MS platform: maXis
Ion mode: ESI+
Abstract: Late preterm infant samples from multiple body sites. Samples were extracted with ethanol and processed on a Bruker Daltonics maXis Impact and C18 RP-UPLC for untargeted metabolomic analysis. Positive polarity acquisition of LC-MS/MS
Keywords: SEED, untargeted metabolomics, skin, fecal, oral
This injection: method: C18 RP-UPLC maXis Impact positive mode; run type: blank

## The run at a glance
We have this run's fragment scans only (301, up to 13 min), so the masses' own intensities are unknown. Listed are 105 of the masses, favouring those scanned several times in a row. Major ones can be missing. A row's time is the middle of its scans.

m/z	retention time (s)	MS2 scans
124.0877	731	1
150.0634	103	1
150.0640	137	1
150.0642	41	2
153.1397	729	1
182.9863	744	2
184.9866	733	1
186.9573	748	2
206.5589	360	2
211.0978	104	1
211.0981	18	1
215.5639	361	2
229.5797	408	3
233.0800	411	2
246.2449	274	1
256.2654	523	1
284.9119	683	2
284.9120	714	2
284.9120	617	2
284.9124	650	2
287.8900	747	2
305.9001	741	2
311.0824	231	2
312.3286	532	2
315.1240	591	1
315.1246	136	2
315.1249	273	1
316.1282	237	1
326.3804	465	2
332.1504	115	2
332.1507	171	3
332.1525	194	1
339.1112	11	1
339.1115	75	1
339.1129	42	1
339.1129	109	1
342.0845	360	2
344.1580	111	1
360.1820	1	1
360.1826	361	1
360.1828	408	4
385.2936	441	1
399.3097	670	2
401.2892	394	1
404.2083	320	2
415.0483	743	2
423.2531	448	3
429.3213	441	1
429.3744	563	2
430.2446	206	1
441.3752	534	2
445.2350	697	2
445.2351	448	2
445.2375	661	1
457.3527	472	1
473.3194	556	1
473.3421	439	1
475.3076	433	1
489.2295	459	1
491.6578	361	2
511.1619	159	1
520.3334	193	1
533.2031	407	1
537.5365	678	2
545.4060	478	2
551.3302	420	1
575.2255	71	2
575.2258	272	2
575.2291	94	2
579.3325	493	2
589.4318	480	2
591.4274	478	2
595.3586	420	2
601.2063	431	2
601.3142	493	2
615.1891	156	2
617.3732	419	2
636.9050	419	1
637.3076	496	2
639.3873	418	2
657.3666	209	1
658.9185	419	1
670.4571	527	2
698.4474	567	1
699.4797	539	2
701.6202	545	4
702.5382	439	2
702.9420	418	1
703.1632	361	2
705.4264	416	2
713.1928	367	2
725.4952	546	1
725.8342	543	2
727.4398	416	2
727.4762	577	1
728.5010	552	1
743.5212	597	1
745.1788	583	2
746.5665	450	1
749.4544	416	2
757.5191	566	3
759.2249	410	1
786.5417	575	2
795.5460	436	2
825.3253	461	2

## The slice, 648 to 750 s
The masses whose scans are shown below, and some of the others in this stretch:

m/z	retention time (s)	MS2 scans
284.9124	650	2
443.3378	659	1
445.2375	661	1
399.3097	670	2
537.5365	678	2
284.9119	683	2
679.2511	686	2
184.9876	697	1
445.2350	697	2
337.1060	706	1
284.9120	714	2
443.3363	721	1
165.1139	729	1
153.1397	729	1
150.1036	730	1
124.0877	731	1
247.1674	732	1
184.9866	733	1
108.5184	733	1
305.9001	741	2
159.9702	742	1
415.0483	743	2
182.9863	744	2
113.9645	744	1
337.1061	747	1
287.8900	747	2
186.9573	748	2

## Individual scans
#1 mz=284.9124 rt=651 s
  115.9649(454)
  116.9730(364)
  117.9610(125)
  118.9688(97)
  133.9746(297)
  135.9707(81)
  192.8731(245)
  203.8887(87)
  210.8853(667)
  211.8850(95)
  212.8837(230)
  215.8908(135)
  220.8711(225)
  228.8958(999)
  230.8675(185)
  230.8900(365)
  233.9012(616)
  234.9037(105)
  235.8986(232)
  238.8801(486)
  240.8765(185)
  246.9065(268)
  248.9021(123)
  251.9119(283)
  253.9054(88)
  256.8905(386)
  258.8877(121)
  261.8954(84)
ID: Reads as inorganic or metal-containing ion.

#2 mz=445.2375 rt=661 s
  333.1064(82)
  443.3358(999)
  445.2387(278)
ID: Best ion formula, uncertain: C20H39NaO7P+. A better scan would help confirm this. Much of the strong signal is not assigned to this ion.

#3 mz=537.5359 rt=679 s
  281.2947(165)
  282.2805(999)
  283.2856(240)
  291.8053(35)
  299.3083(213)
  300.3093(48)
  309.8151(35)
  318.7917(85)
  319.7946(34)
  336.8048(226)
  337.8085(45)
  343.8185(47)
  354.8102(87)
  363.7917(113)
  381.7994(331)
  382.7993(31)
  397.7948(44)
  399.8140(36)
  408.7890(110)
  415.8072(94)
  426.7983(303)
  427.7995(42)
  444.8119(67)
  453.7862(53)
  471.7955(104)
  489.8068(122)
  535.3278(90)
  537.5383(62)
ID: [M+H]+ of C34H68N2O2; a weak lead is N-[2-(hexadecanoylamino)ethyl]hexadecanamide, CCCCCCCCCCCCCCCC(=O)NCCNC(=O)CCCCCCCCCCCCCCC or something close to it.

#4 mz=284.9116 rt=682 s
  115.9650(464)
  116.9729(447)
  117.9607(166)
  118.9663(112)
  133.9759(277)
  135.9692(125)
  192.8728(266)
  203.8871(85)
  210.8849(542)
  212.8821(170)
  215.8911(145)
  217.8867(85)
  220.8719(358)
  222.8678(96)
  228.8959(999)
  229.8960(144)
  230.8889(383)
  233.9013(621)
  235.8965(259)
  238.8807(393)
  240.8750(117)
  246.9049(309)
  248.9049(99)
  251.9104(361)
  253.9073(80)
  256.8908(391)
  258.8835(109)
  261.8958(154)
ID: Reads as inorganic or metal-containing ion.

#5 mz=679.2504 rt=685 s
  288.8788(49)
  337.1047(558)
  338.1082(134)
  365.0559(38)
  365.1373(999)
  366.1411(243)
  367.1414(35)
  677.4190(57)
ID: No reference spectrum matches. Ranked ion formulas (unconfirmed): C29H43O18+ 0.09.

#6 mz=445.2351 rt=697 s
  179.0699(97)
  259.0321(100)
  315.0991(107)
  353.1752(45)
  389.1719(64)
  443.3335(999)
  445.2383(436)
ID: Best ion formula, uncertain: C20H39NaO7P+. Much of the strong signal is not assigned to this ion.

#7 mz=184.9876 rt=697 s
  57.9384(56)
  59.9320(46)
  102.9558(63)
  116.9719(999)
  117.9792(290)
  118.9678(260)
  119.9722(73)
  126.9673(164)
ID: Reads as inorganic or metal-containing ion.

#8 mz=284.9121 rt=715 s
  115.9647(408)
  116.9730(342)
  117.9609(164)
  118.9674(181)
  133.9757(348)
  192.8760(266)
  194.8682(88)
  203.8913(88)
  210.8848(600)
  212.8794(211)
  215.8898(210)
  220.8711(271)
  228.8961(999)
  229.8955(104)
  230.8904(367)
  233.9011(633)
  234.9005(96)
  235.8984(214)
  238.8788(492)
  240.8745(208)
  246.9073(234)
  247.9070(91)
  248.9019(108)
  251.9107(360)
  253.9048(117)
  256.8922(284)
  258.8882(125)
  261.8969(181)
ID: Reads as inorganic or metal-containing ion.

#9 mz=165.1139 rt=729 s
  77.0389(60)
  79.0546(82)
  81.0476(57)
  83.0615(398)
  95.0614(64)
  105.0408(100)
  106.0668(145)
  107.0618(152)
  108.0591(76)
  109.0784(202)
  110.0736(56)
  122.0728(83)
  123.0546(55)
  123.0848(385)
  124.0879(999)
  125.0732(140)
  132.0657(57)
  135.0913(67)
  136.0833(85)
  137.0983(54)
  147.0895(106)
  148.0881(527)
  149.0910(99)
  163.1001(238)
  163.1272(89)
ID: Best ion formula, uncertain: C8H13N4+.
Annotated peaks:
- 148.0881: C8H10N3+ (loss of NH3)
- 124.0879: C6H10N3+ (loss of C2H3N)
- 122.0728: C6H8N3+ (loss of C2H5N)
- 107.0618: C6H7N2+ (loss of C2H6N2)
- 106.0668: C7H8N+ (loss of CH5N3)
- 95.0614: C5H7N2+ (loss of C3H6N2)
- 83.0615: C4H7N2+ (loss of C4H6N2)
- 79.0546: C6H7+ (loss of C2H6N4)
- 77.0389: C6H5+ (loss of C2H8N4)

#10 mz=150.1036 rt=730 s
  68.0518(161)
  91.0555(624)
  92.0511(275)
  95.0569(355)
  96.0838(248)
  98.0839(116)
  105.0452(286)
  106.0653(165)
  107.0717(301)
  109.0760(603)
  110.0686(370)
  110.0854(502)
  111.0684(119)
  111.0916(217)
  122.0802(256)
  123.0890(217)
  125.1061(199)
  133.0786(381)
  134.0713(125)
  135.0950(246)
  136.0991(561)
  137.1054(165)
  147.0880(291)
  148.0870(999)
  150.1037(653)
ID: Composition C8H12N3+; not identified further.

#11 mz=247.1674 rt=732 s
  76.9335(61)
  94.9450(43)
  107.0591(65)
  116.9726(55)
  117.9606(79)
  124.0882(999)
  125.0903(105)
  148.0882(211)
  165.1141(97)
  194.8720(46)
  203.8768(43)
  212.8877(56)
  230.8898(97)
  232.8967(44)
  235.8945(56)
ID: Best ion formula, uncertain: C12H19N6+. Another ion of the same compound would help confirm this.
Annotated peaks:
- 165.1141: C8H13N4+ (loss of C4H6N2)
- 148.0882: C8H10N3+ (loss of C4H9N3)
- 124.0882: C6H10N3+
- 107.0591: C6H7N2+

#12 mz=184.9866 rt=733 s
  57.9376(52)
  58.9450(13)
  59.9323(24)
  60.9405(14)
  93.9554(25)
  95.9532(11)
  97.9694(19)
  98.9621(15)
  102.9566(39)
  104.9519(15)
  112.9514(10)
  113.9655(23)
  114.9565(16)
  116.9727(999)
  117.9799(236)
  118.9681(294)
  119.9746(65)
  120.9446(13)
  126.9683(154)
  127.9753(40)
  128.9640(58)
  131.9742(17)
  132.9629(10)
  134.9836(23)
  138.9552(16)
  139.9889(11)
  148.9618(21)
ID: Reads as inorganic or metal-containing ion.

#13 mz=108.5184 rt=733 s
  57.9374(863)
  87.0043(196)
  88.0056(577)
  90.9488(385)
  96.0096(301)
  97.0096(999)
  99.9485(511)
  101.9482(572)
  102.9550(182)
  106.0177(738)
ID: Reads as inorganic or metal-containing ion. A better scan would help confirm this.

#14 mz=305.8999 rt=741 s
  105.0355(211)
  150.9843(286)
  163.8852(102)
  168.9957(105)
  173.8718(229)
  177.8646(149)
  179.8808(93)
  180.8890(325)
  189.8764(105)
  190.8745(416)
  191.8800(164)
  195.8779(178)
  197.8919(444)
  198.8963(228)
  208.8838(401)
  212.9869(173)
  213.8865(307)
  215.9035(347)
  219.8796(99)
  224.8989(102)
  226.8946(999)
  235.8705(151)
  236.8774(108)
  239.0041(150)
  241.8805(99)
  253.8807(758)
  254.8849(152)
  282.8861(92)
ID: Reads as inorganic or metal-containing ion.

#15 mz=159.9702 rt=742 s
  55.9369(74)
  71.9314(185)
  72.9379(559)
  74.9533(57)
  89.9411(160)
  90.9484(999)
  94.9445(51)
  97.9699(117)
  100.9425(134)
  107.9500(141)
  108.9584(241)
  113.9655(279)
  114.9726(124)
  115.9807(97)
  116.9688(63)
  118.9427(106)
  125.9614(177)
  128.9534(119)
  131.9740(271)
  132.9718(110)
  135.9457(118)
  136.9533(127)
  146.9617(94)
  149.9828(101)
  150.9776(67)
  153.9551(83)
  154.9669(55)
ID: Reads as inorganic or metal-containing ion.

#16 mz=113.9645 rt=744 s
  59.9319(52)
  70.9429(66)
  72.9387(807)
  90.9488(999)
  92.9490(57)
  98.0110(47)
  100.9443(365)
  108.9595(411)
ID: Reads as inorganic or metal-containing ion.

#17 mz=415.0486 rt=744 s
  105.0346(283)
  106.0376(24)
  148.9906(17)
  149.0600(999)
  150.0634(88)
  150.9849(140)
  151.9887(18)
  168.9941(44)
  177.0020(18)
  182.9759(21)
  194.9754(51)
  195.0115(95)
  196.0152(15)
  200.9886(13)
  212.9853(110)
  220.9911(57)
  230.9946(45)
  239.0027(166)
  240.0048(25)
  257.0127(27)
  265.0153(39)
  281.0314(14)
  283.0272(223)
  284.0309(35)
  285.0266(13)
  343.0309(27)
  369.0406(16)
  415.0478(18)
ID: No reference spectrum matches. Ranked ion formulas (unconfirmed): C18H17ClN2NaO4S+ 0.09.

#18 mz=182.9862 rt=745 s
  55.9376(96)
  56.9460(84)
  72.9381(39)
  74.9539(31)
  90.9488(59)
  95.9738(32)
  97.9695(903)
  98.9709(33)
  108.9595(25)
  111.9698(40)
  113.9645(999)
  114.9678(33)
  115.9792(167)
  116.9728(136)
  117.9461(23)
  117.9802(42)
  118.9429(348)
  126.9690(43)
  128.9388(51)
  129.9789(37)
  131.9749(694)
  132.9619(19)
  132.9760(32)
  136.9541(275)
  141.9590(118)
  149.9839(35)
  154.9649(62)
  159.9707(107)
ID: Reads as inorganic or metal-containing ion.

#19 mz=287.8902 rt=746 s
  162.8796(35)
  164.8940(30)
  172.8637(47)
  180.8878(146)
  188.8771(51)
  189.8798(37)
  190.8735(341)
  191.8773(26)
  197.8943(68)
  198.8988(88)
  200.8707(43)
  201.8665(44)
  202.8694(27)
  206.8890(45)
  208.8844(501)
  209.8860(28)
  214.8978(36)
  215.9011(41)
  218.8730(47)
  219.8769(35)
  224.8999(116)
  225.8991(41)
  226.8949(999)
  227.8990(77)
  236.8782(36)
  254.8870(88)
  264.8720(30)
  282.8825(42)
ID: Reads as inorganic or metal-containing ion.

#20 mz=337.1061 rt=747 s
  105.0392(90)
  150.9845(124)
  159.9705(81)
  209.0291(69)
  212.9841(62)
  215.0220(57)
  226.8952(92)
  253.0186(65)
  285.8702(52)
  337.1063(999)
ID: Best ion formula, uncertain: C18H18NaO5+. A better scan would help confirm this.

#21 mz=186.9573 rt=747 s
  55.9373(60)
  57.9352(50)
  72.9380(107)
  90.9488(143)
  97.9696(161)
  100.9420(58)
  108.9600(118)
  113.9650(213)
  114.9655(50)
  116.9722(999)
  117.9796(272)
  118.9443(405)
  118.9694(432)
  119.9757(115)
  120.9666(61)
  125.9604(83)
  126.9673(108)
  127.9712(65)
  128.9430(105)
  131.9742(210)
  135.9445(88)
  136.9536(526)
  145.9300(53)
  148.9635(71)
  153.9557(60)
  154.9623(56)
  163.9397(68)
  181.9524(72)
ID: Reads as inorganic or metal-containing ion.

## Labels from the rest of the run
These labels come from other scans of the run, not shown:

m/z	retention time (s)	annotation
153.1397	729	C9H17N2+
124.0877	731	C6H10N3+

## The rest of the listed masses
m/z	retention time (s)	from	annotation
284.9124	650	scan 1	probably an inorganic or metal-containing ion
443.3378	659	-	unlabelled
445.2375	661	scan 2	tentatively C20H39NaO7P+ (the spectrum may be mixed)
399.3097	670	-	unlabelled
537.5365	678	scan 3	tentatively N-[2-(hexadecanoylamino)ethyl]hexadecanamide or an isomer, C34H68N2O2 [M+H]+, usually a lab contaminant
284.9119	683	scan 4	probably an inorganic or metal-containing ion
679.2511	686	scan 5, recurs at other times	unlabelled (perhaps background, or a peak's tail)
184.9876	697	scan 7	probably an inorganic or metal-containing ion
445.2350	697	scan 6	tentatively C20H39NaO7P+ (the spectrum may be mixed)
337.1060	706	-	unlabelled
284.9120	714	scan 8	probably an inorganic or metal-containing ion
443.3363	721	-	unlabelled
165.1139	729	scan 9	tentatively C8H13N4+
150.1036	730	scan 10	probably C8H12N3+
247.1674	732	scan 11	tentatively C12H19N6+
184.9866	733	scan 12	probably an inorganic or metal-containing ion
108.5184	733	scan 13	probably an inorganic or metal-containing ion
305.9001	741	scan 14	probably an inorganic or metal-containing ion
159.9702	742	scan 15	probably an inorganic or metal-containing ion
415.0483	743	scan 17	unlabelled
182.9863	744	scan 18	probably an inorganic or metal-containing ion
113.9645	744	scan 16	probably an inorganic or metal-containing ion
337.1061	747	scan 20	tentatively C18H18NaO5+
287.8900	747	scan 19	probably an inorganic or metal-containing ion
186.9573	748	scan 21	probably an inorganic or metal-containing ion